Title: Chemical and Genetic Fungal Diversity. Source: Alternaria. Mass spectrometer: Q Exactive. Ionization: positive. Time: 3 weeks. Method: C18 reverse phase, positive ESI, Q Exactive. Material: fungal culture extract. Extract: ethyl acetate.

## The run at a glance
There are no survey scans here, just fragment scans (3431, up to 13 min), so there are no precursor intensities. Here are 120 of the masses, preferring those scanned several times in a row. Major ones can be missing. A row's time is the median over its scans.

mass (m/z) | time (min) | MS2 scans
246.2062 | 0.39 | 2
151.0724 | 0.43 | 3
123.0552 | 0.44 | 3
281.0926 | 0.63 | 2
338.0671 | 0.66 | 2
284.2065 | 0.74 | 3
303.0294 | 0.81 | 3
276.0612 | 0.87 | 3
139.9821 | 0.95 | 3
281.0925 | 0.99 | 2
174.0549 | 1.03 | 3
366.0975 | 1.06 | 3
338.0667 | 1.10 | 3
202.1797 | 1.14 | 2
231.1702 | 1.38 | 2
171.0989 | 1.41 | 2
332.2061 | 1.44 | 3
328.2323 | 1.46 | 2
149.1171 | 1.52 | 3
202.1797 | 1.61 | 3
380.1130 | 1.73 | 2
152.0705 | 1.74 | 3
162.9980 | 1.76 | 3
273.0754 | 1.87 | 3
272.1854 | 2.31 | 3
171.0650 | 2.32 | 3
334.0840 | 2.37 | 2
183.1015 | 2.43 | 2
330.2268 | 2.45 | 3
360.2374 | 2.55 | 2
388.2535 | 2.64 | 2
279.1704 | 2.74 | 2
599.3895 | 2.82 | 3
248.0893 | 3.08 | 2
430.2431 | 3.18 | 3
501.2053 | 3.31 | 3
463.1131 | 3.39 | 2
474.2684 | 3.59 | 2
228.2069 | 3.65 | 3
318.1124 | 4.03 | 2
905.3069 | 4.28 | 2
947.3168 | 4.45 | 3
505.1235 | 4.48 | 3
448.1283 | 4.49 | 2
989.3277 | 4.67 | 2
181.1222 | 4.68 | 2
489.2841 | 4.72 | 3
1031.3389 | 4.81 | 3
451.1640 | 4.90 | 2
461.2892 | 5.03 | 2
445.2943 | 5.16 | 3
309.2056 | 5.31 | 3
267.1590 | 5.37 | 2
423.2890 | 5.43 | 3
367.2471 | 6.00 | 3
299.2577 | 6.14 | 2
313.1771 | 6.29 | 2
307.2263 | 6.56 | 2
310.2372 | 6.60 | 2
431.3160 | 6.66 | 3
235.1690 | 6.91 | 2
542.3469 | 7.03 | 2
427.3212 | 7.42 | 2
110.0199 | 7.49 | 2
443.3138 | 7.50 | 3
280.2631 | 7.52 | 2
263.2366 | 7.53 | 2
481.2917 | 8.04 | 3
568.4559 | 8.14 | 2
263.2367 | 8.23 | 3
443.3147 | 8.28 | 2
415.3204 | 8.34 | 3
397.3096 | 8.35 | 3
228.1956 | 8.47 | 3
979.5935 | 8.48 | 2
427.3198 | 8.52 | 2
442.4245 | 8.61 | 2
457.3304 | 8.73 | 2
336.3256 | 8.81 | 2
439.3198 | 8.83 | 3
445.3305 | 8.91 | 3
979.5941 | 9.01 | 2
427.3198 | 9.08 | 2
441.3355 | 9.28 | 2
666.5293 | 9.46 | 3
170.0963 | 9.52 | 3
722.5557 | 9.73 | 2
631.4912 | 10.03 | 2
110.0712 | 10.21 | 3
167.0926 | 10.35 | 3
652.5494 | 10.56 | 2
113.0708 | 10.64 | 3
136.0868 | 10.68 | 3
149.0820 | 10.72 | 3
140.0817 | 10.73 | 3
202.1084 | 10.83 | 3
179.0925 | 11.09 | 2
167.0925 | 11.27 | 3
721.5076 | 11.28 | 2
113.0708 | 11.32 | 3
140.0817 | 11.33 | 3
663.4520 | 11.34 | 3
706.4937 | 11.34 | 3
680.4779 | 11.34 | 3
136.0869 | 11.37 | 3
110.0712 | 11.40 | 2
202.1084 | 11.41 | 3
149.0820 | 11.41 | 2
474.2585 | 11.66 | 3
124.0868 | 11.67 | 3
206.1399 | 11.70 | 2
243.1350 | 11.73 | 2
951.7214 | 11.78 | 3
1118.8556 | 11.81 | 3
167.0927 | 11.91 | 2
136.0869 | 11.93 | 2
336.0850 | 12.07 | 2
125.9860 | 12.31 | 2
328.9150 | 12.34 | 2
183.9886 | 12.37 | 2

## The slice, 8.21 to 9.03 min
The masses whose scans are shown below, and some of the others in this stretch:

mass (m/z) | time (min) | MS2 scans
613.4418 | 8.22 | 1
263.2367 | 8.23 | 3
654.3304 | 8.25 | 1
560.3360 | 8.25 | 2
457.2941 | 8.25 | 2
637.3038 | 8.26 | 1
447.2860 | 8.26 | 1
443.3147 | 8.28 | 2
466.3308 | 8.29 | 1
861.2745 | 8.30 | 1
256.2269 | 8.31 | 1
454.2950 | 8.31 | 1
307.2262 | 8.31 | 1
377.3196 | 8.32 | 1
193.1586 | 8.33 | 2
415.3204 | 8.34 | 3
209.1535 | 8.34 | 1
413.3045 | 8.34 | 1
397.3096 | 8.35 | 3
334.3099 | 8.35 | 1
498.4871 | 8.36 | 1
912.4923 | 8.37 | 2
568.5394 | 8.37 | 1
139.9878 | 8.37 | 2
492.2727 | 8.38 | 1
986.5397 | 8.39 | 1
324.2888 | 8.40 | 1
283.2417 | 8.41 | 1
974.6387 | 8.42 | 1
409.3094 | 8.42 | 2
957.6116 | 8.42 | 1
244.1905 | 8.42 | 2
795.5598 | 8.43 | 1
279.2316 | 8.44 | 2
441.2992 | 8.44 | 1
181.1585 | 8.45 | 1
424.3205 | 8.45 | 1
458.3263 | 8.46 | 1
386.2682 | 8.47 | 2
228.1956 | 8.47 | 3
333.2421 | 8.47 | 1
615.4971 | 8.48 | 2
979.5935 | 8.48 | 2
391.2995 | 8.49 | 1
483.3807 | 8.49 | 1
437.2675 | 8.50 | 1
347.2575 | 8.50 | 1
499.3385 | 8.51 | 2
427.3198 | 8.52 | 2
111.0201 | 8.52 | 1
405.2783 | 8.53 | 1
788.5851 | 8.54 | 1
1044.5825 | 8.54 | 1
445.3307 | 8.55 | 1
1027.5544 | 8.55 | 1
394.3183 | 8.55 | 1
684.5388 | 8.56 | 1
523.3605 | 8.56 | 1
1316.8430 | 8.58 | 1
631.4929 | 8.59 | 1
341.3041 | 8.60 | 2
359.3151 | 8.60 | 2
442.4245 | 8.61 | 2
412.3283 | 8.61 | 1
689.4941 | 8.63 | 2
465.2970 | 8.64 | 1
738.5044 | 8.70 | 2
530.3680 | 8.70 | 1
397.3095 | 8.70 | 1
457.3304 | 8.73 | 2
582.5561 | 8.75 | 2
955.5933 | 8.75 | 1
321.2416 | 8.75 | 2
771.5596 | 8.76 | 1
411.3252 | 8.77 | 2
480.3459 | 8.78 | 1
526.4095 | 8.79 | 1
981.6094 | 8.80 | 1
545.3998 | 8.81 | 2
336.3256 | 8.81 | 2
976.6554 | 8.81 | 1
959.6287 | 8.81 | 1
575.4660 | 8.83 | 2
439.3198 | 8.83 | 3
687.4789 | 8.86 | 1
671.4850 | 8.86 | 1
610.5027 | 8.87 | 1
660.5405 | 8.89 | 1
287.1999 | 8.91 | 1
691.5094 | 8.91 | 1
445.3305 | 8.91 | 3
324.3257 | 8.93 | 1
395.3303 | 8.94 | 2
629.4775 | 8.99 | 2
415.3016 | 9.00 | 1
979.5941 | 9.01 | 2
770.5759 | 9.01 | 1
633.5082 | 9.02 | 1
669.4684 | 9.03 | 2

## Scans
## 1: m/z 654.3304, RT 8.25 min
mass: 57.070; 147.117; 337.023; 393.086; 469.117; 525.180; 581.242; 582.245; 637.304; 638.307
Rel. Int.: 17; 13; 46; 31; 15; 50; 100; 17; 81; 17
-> [M+NH4]+ of C33H50O8P2; best candidate, uncertain: CC(C)(C)c1ccc(OP2(=O)OCC3(CO2)COP(=O)(Oc2ccc(C(C)(C)C)cc2C(C)(C)C)OC3)c(C(C)(C)C)c1. Confidence 0.65. Class: Organic phosphoric acids and derivatives.
Structure candidates for C33H50O8P2 [M+NH4]+, most likely first: 65% CC(C)(C)c1ccc(OP2(=O)OCC3(CO2)COP(=O)(Oc2ccc(C(C)(C)C)cc2C(C)(C)C)OC3)c(C(C)(C)C)c1; 35% none of these
Peaks: m/z 57.070 C4H9+; m/z 147.117 C11H15+; m/z 337.023 C11H15O8P2+; m/z 393.086 C15H23O8P2+; m/z 469.117 C21H27O8P2+; m/z 525.180 C25H35O8P2+; m/z 581.242 C29H43O8P2+ (C4H11N lost); m/z 637.304 C33H51O8P2+ (NH3 lost)

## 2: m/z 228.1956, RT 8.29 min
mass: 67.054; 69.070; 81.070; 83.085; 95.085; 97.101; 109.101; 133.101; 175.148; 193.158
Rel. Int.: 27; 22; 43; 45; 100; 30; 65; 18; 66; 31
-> Ion formula C13H26NO2+; adduct and structure open. Confidence 1.00. Class: Fatty Acyls.
Peaks: m/z 67.054 C5H7+; m/z 69.070 C5H9+; m/z 81.070 C6H9+; m/z 83.085 C6H11+; m/z 95.085 C7H11+; m/z 97.101 C7H13+; m/z 109.101 C8H13+; m/z 133.101 C10H13+; m/z 175.148 C13H19+ (2 H2O + NH3 lost); m/z 193.158 C13H21O+ (H2O + NH3 lost)

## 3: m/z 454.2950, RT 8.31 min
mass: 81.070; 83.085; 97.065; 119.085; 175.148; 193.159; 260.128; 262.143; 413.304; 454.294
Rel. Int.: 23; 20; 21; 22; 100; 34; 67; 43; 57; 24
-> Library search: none. Formula: undetermined. Fragments with one fitting formula: 119.085 C9H11+, 97.065 C6H9O+, 83.085 C6H11+, 81.070 C6H9+.

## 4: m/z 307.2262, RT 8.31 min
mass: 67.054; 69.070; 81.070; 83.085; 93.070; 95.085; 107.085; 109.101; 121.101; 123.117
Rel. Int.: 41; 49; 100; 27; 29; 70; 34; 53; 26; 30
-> Ion formula C19H31O3+; adduct and structure open. Confidence 1.00.
Peaks: m/z 67.054 C5H7+; m/z 69.070 C5H9+; m/z 81.070 C6H9+; m/z 83.085 C6H11+; m/z 93.070 C7H9+; m/z 95.085 C7H11+; m/z 107.085 C8H11+; m/z 109.101 C8H13+

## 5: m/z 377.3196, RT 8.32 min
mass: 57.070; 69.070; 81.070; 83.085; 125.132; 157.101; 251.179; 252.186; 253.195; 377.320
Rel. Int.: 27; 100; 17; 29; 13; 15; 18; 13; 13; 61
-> Ion formula C28H41+; adduct and structure open. Confidence 1.00. Class: Steroids and steroid derivatives.
Peaks: m/z 57.070 C4H9+; m/z 69.070 C5H9+; m/z 81.070 C6H9+; m/z 83.085 C6H11+; m/z 125.132 C9H17+; m/z 157.101 C12H13+; m/z 251.179 C19H23+; m/z 252.186 C19H24+•; m/z 253.195 C19H25+; m/z 377.320 C28H41+ precursor

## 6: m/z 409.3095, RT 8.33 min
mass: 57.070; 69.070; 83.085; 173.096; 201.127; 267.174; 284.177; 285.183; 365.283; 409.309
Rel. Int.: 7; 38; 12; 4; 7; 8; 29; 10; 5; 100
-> Best ion formula, uncertain: C28H41O2+. Confidence 0.89.
Peaks: m/z 57.070 C4H9+; m/z 69.070 C5H9+; m/z 83.085 C6H11+; m/z 173.096 C12H13O+; m/z 201.127 C14H17O+; m/z 267.174 C19H23O+; m/z 284.177 C19H24O2+•; m/z 365.283 C26H37O+ (C2H4O lost); m/z 409.309 C28H41O2+ precursor

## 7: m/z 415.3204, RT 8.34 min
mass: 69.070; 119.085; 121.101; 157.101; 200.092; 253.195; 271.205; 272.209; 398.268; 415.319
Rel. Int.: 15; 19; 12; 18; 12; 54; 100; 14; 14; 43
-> Level 3: C27H42O3 | [M+H]+ | diosgenin or isomer | CC1CCC2(OC1)OC1CC3C4CC=C5CC(O)CCC5(C)C4CCC3(C)C1C2C. (Prenol lipids).
Peaks: m/z 119.085 C9H11+; m/z 157.101 C12H13+; m/z 253.195 C19H25+; m/z 271.205 C19H27O+; m/z 415.319 C27H43O3+ precursor

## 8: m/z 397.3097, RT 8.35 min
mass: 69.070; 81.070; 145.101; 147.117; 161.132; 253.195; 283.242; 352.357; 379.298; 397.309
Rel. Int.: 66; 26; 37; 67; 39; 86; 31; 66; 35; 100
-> Ion formula C27H41O2+; adduct and structure open. Confidence 1.00.
Peaks: m/z 69.070 C5H9+; m/z 81.070 C6H9+; m/z 145.101 C11H13+; m/z 147.117 C11H15+; m/z 161.132 C12H17+; m/z 253.195 C19H25+; m/z 283.242 C21H31+; m/z 379.298 C27H39O+ (H2O lost); m/z 397.309 C27H41O2+ precursor

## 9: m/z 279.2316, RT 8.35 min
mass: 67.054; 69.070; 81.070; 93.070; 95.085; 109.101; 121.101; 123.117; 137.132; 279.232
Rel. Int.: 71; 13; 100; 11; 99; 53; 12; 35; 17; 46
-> Ion formula C18H31O2+; adduct and structure open. Confidence 1.00. Class: Fatty Acyls.
Peaks: m/z 67.054 C5H7+; m/z 69.070 C5H9+; m/z 81.070 C6H9+; m/z 93.070 C7H9+; m/z 95.085 C7H11+; m/z 109.101 C8H13+; m/z 137.132 C10H17+; m/z 279.232 C18H31O2+ precursor

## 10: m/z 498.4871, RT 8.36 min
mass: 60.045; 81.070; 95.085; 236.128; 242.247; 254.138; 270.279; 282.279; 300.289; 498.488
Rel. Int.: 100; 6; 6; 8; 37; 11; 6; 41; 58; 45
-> C31H64NO3+ fits the precursor's mass; [M+H]+ of C31H63NO3. Structure not assigned.
Peaks: m/z 60.045 C2H6NO+; m/z 81.070 C6H9+; m/z 95.085 C7H11+; m/z 242.247 C15H32NO+; m/z 270.279 C17H36NO+; m/z 282.279 C18H36NO+; m/z 300.289 C18H38NO2+; m/z 498.488 C31H64NO3+ precursor

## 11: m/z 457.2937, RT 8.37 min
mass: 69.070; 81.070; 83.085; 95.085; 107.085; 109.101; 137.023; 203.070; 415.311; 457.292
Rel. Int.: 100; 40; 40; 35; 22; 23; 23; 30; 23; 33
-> Ion C28H41O5+, likely [M+H]+ of C28H40O5; structure open. Confidence 0.76.
Peaks: m/z 69.070 C5H9+; m/z 81.070 C6H9+; m/z 83.085 C6H11+; m/z 95.085 C7H11+; m/z 107.085 C8H11+; m/z 109.101 C8H13+; m/z 137.023 C7H5O3+; m/z 203.070 C12H11O3+; m/z 457.292 C28H41O5+ precursor

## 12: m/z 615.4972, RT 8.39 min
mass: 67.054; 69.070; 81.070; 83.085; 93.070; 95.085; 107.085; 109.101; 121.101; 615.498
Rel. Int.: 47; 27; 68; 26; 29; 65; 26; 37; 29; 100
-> Ion formula C39H67O5+; adduct and structure open. Confidence 0.99. Class: Glycerolipids.
Peaks: m/z 67.054 C5H7+; m/z 69.070 C5H9+; m/z 81.070 C6H9+; m/z 83.085 C6H11+; m/z 93.070 C7H9+; m/z 95.085 C7H11+; m/z 107.085 C8H11+; m/z 109.101 C8H13+; m/z 615.498 C39H67O5+ precursor

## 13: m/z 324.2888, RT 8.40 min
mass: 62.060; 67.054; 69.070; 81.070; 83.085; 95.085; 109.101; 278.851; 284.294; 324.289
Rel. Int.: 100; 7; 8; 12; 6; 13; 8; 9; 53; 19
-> Fragments are those of a N-acylethanolamine. Mass fits NAE 18:2, C20H37NO2, as [M+H]+. Double-bond position and branching are not determined.
Peaks: m/z 62.060 C2H8NO+; m/z 67.054 C5H7+; m/z 69.070 C5H9+; m/z 81.070 C6H9+; m/z 83.085 C6H11+; m/z 95.085 C7H11+; m/z 109.101 C8H13+; m/z 324.289 C20H38NO2+ precursor

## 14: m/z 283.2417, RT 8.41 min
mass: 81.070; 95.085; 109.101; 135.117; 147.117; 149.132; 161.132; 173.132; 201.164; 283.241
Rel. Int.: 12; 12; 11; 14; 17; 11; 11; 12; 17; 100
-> Ion formula C21H31+; adduct and structure open. Confidence 0.95.
Structure candidates for C21H34O2 [M+H-2H2O]+, most likely first: 10% C=CC1CCC2C3C(O)CC4CC(O)CCC4(C)C3CCC12C; 9% C=CC1CCC2C3CCC4CC(O)CCC4(C)C3CC(O)C12C; 81% none of these
Peaks: m/z 81.070 C6H9+; m/z 95.085 C7H11+; m/z 109.101 C8H13+; m/z 135.117 C10H15+; m/z 147.117 C11H15+; m/z 149.132 C11H17+; m/z 161.132 C12H17+; m/z 173.132 C13H17+; m/z 201.164 C15H21+ (C6H10 lost); m/z 283.241 C21H31+ precursor

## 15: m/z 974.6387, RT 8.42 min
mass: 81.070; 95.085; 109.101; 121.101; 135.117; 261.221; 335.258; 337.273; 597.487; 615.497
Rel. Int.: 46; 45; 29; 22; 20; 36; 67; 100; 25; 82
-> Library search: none. Formula: undetermined. Fragments with one fitting formula: 135.117 C10H15+, 109.101 C8H13+, 95.085 C7H11+, 81.070 C6H9+.

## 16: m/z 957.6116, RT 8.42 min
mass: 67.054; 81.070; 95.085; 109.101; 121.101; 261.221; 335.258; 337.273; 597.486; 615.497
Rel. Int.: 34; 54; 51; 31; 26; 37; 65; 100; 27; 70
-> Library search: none. Formula: undetermined. Fragments with one fitting formula: 109.101 C8H13+, 95.085 C7H11+, 81.070 C6H9+, 67.054 C5H7+.

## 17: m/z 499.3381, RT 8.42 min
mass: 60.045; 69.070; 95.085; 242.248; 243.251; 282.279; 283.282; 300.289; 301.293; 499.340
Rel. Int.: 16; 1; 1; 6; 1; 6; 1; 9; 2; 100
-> Best ion formula, uncertain: C29H48NaO5+. This scan alone may not settle the call.

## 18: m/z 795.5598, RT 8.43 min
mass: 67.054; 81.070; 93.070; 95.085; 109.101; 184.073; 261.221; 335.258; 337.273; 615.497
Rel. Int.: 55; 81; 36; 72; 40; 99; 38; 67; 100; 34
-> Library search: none. Formula: undetermined. Losses from the precursor: C6H12O6 to 615.497. Fragments with one fitting formula: 109.101 C8H13+, 95.085 C7H11+, 93.070 C7H9+, 81.070 C6H9+, 67.054 C5H7+.

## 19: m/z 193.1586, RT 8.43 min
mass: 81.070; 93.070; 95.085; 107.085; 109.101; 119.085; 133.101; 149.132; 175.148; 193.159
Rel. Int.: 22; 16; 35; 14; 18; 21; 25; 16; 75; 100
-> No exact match. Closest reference: 12-Hydroxy lauric acid, O=C(O)CCCCCCCCCCCO ([M+H-2H2O]+ 181.1587), shifted by +12.0000 (+C). Ion formula C13H21O+. The formula is firmer than the structure.
Peaks: m/z 81.070 C6H9+; m/z 93.070 C7H9+; m/z 95.085 C7H11+ (C6H10O lost); m/z 107.085 C8H11+ (C5H10O lost); m/z 109.101 C8H13+ (C5H8O lost); m/z 119.085 C9H11+ (C4H10O lost); m/z 133.101 C10H13+ (C3H8O lost); m/z 149.132 C11H17+ (C2H4O lost); m/z 175.148 C13H19+ (H2O lost); m/z 193.159 C13H21O+ precursor

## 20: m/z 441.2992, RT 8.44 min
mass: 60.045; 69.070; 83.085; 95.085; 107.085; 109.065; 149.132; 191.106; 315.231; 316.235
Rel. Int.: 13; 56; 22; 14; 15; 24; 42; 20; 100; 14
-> Ion C28H41O4+, likely [M+H]+ of C28H40O4; structure open. Confidence 0.86.
Structure candidates for C28H40O4 [M+H]+, most likely first: 17% Jiangxienone, CC(C)C(C)C=CC(C)C1CCC2C(=CC(=O)OC3(C)CCC=CC3=O)C(=O)CCC21C; 83% none of these
Peaks: m/z 69.070 C5H9+; m/z 83.085 C6H11+; m/z 95.085 C7H11+; m/z 107.085 C8H11+; m/z 109.065 C7H9O+; m/z 149.132 C11H17+; m/z 191.106 C12H15O2+; m/z 315.231 C21H31O2+

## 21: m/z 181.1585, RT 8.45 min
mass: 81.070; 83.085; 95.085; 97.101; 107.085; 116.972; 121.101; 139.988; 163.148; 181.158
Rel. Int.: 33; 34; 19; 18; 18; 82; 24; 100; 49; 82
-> Ion formula C12H21O+; adduct and structure open. Confidence 1.00.
Peaks: m/z 81.070 C6H9+; m/z 83.085 C6H11+ (C6H10O lost); m/z 95.085 C7H11+ (C5H10O lost); m/z 97.101 C7H13+ (C5H8O lost); m/z 107.085 C8H11+ (C4H10O lost); m/z 163.148 C12H19+ (H2O lost); m/z 181.158 C12H21O+ precursor

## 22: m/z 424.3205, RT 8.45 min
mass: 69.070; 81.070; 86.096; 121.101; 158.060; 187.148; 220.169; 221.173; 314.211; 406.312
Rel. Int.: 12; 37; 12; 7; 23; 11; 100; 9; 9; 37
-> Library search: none. Formula: undetermined. Fragments with one fitting formula: 86.096 C5H12N+, 81.070 C6H9+, 69.070 C5H9+.

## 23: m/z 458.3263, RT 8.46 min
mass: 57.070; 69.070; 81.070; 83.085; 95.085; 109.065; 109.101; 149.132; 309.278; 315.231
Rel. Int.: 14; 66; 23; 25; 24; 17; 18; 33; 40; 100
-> [M+NH4]+ of C28H40O4; best candidate, uncertain: Jiangxienone, CC(C)C(C)C=CC(C)C1CCC2C(=CC(=O)OC3(C)CCC=CC3=O)C(=O)CCC21C. Confidence 0.59.
Structure candidates for C28H40O4 [M+NH4]+, most likely first: 59% Jiangxienone, CC(C)C(C)C=CC(C)C1CCC2C(=CC(=O)OC3(C)CCC=CC3=O)C(=O)CCC21C; 41% none of these
Peaks: m/z 57.070 C4H9+; m/z 69.070 C5H9+; m/z 81.070 C6H9+; m/z 83.085 C6H11+; m/z 95.085 C7H11+; m/z 109.065 C7H9O+; m/z 109.101 C8H13+; m/z 149.132 C11H17+; m/z 309.278 C20H37O2+; m/z 315.231 C21H31O2+

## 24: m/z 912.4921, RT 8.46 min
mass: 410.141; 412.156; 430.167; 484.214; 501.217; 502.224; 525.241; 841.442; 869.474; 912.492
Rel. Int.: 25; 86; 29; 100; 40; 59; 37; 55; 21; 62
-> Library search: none. Formula: undetermined.

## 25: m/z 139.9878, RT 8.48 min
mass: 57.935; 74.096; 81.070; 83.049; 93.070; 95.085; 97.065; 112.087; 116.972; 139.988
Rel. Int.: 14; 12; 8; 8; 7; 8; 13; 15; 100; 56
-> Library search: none. Formula: undetermined.

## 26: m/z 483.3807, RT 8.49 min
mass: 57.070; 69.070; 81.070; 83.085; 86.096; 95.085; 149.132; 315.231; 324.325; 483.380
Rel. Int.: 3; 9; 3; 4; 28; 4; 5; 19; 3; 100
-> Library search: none. Formula: undetermined. Fragments with one fitting formula: 149.132 C11H17+, 95.085 C7H11+, 86.096 C5H12N+, 83.085 C6H11+, 81.070 C6H9+, 69.070 C5H9+, 57.070 C4H9+. Commonly read as 86.096 (leucine or isoleucine immonium), though other structures fit.

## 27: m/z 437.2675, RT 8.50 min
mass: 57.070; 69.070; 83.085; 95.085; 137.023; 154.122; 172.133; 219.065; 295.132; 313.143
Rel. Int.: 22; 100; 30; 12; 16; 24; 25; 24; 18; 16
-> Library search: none. Candidate ion formulas, none certain: C20H41N2O6S+ 0.21. Fragments with one fitting formula: 172.133 C9H18NO2+, 154.122 C9H16NO+, 95.085 C7H11+, 83.085 C6H11+, 69.070 C5H9+, 57.070 C4H9+.

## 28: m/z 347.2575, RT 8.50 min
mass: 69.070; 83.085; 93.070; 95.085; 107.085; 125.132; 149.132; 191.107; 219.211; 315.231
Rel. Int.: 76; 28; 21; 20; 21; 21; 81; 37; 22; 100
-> Ion C22H35O3+, likely [M+H]+ of C22H34O3; structure open. Confidence 0.82.
Structure candidates for C22H34O3 [M+H]+, most likely first: 43% Volemolide, COC12CCC3(C)C(CCC3C(C)C=CC(C)C(C)C)C1=CC(=O)O2; 6% COC(=O)C1=CC(=O)CCC2(C)C1CCC2C(C)C=CC(C)C(C)C; 4% Demethylincisterol A5, CC(=CC(C)C1CCC2C3=CC(=O)OC3(O)CCC21C)C(C)C(C)C; 47% none of these
Peaks: m/z 69.070 C5H9+; m/z 83.085 C6H11+; m/z 93.070 C7H9+; m/z 95.085 C7H11+; m/z 107.085 C8H11+; m/z 125.132 C9H17+; m/z 149.132 C11H17+; m/z 191.107 C12H15O2+; m/z 219.211 C16H27+; m/z 315.231 C21H31O2+ (CH4O lost)

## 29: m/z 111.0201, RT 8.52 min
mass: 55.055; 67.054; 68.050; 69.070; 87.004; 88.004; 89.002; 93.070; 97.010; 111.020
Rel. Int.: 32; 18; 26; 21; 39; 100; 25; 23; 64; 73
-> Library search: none. Formula: undetermined.

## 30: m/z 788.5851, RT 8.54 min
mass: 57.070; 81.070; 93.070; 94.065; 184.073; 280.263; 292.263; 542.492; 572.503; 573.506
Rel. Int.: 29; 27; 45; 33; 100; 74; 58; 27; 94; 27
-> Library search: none. Formula: undetermined. Fragments with one fitting formula: 94.065 C6H8N+, 93.070 C7H9+, 81.070 C6H9+, 57.070 C4H9+.

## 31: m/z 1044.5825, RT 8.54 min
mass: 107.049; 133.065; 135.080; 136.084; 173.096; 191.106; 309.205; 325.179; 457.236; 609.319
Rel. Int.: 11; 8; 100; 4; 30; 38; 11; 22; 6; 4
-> Ion C63H82NO12+, likely [M+NH4]+ of C63H78O12; structure open. Confidence 0.77.
Peaks: m/z 107.049 C7H7O+; m/z 133.065 C9H9O+; m/z 135.080 C9H11O+; m/z 173.096 C12H13O+; m/z 191.106 C12H15O2+; m/z 309.205 C18H29O4+; m/z 325.179 C21H25O3+; m/z 457.236 C30H33O4+; m/z 609.319 C39H45O6+

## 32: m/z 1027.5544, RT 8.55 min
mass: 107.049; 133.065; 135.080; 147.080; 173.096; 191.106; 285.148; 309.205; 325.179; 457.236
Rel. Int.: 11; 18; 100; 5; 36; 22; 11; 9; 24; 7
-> Appears at about the same time as scan 31, and together they fit one molecule, C63H78O12, as [M+NH4]+ there and [M+H]+ here. That would make the ion C63H79O12+.
Peaks: m/z 107.049 C7H7O+; m/z 133.065 C9H9O+; m/z 135.080 C9H11O+; m/z 147.080 C10H11O+; m/z 173.096 C12H13O+; m/z 191.106 C12H15O2+; m/z 285.148 C18H21O3+; m/z 309.205 C18H29O4+; m/z 325.179 C21H25O3+; m/z 457.236 C30H33O4+

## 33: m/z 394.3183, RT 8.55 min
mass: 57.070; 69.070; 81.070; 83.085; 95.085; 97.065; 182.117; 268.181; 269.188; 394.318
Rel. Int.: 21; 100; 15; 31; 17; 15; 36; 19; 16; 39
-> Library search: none. Formula: undetermined. Fragments with one fitting formula: 97.065 C6H9O+, 95.085 C7H11+, 83.085 C6H11+, 81.070 C6H9+, 69.070 C5H9+, 57.070 C4H9+.

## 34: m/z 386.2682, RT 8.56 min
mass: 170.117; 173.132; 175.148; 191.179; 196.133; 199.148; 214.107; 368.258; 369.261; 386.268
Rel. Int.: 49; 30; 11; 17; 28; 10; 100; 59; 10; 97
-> Ion C24H36NO3+, likely [M+H]+ of C24H35NO3; structure open. Confidence 0.92.
Peaks: m/z 170.117 C9H16NO2+; m/z 173.132 C13H17+; m/z 175.148 C13H19+; m/z 191.179 C14H23+; m/z 196.133 C11H18NO2+; m/z 199.148 C15H19+; m/z 368.258 C24H34NO2+ (H2O lost); m/z 386.268 C24H36NO3+ precursor

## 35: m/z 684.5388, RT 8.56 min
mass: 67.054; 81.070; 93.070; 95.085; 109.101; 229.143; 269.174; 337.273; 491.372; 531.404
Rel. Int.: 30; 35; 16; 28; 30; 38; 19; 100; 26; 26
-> Best ion formula, uncertain: C39H74NO8+. This scan alone may not settle the call. Confidence 0.73.
Peaks: m/z 67.054 C5H7+; m/z 81.070 C6H9+; m/z 93.070 C7H9+; m/z 95.085 C7H11+; m/z 109.101 C8H13+; m/z 229.143 C12H21O4+; m/z 269.174 C15H25O4+; m/z 337.273 C21H37O3+

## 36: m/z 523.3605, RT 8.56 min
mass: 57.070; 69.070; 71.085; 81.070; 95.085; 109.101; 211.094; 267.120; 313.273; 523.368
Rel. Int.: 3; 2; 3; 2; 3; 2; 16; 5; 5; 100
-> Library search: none. Candidate ion formulas, none certain: C28H52NaO7+ 0.11. Fragments with one fitting formula: 109.101 C8H13+, 95.085 C7H11+, 81.070 C6H9+, 71.085 C5H11+, 69.070 C5H9+, 57.070 C4H9+.

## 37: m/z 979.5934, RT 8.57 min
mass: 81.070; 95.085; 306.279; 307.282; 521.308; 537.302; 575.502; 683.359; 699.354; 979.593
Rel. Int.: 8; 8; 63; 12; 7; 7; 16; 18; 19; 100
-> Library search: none. Formula: undetermined. Fragments with one fitting formula: 95.085 C7H11+, 81.070 C6H9+.

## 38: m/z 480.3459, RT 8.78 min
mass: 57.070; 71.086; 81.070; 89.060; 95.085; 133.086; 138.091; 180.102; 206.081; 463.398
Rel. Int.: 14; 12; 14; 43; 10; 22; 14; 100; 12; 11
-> Best ion formula, uncertain: C31H46NO3+. This ion alone may not settle the call. Confidence 0.57.
Peaks: m/z 57.070 C4H9+; m/z 71.086 C5H11+; m/z 81.070 C6H9+; m/z 95.085 C7H11+; m/z 138.091 C8H12NO+; m/z 180.102 C10H14NO2+; m/z 206.081 C11H12NO3+

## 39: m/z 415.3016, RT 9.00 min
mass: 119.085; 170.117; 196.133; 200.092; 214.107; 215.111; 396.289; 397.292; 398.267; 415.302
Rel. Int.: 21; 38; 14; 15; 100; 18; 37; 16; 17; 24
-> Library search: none. Formula: undetermined. Fragments with one fitting formula: 170.117 C9H16NO2+, 119.085 C9H11+.

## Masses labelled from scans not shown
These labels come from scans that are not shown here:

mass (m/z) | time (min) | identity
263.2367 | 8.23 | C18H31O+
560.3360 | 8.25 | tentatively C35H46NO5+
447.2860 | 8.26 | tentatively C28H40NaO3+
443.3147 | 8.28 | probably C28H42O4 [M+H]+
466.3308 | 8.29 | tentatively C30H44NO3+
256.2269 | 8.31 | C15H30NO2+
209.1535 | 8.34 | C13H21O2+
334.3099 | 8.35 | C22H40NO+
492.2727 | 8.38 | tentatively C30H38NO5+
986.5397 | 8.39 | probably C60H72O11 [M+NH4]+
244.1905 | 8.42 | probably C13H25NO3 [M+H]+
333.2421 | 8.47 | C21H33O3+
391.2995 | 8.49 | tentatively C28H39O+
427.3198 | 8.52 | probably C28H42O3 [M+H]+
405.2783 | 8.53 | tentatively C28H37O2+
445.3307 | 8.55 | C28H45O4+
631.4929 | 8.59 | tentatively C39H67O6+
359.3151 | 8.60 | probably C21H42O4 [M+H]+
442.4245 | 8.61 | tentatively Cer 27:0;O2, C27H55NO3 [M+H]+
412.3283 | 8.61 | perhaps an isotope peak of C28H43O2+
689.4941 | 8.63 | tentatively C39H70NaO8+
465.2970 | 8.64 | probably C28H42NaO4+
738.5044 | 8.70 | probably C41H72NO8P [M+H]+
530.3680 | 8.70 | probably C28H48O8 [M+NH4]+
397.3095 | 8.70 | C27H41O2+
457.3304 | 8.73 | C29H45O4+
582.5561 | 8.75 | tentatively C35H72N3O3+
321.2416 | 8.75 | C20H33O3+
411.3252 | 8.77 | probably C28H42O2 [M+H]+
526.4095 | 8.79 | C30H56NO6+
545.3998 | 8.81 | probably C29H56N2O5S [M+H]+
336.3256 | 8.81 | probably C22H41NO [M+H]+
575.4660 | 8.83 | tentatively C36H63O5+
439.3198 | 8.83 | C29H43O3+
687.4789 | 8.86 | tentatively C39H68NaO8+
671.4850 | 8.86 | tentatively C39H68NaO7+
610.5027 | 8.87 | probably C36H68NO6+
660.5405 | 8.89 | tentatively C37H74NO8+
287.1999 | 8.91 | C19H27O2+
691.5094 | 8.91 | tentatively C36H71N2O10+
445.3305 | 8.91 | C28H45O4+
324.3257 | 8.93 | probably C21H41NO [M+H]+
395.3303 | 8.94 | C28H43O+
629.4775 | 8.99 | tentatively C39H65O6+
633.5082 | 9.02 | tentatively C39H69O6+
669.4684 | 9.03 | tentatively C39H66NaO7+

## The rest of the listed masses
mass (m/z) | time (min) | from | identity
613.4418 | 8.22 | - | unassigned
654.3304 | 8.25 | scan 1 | tentatively CC(C)(C)c1ccc(OP2(=O)OCC3(CO2)COP(=O)(Oc2ccc(C(C)(C)C)cc2C(C)(C)C)OC3)c(C(C)(C)C)c1, C33H50O8P2 [M+NH4]+, usually a lab contaminant
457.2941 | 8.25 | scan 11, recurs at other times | probably C28H40O5 [M+H]+ (perhaps background, or a peak's tail)
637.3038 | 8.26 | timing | probably [M+H]+ of the molecule that gives 654.3304 (C33H50O8P2), usually a lab contaminant
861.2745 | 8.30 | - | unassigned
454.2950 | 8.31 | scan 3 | unassigned
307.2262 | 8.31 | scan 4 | C19H31O3+
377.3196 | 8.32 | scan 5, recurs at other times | C28H41+ (perhaps background, or a peak's tail)
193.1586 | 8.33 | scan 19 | C13H21O+
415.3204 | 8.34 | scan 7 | tentatively diosgenin or an isomer, C27H42O3 [M+H]+
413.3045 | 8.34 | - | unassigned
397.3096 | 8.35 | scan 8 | C27H41O2+
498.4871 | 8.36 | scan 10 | probably C31H63NO3 [M+H]+
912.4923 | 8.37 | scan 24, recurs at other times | unassigned (perhaps background, or a peak's tail)
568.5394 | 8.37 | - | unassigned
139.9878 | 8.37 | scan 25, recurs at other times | unassigned (perhaps background, or a peak's tail)
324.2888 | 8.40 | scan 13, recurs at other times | NAE 18:2, C20H37NO2 [M+H]+ (perhaps background, or a peak's tail)
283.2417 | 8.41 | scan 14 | C21H31+
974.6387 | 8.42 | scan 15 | unassigned
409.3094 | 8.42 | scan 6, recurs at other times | tentatively C28H41O2+ (perhaps background, or a peak's tail)
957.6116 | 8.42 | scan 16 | unassigned
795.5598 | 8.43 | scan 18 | unassigned
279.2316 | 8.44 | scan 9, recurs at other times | C18H31O2+ (perhaps background, or a peak's tail)
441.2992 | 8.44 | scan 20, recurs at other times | probably C28H40O4 [M+H]+ (perhaps background, or a peak's tail)
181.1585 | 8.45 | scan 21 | C12H21O+
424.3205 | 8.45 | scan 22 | unassigned
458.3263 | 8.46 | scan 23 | tentatively Jiangxienone, C28H40O4 [M+NH4]+
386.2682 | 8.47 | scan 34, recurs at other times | probably C24H35NO3 [M+H]+ (perhaps background, or a peak's tail)
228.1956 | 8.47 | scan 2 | C13H26NO2+
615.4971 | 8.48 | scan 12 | C39H67O5+
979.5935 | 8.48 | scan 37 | unassigned
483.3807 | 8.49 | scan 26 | unassigned
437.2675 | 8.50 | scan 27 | unassigned
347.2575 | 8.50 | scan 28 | probably C22H34O3 [M+H]+
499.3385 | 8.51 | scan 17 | tentatively C29H48NaO5+
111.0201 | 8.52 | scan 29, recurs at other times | unassigned (perhaps background, or a peak's tail)
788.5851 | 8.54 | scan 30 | unassigned
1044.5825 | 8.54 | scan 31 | probably C63H78O12 [M+NH4]+
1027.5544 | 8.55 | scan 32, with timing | probably [M+H]+ of the molecule that gives 1044.5825 (C63H78O12)
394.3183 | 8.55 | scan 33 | unassigned
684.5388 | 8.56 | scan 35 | tentatively C39H74NO8+
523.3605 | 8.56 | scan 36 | unassigned
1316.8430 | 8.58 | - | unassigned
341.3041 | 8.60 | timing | probably [M+H-H2O]+ of the molecule that gives 359.3151 (C21H42O4)
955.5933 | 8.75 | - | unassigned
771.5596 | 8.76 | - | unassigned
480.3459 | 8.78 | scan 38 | tentatively C31H46NO3+
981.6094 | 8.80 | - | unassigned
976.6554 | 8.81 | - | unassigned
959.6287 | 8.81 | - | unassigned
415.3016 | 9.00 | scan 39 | unassigned
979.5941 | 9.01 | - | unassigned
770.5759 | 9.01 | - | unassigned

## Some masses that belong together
- At 8.25 min, 2 masses probably come from one molecule, tentatively CC(C)(C)c1ccc(OP2(=O)OCC3(CO2)COP(=O)(Oc2ccc(C(C)(C)C)cc2C(C)(C)C)OC3)c(C(C)(C)C)c1 (C33H50O8P2), usually a lab contaminant: 654.3304 [M+NH4]+ and 637.3038 [M+H]+.
- At 8.54 min, 2 masses probably come from one molecule, C63H78O12: 1044.5825 [M+NH4]+ and 1027.5544 [M+H]+.
- At 8.60 min, 2 masses probably come from one molecule, C21H42O4: 359.3151 [M+H]+ and 341.3041 [M+H-H2O]+.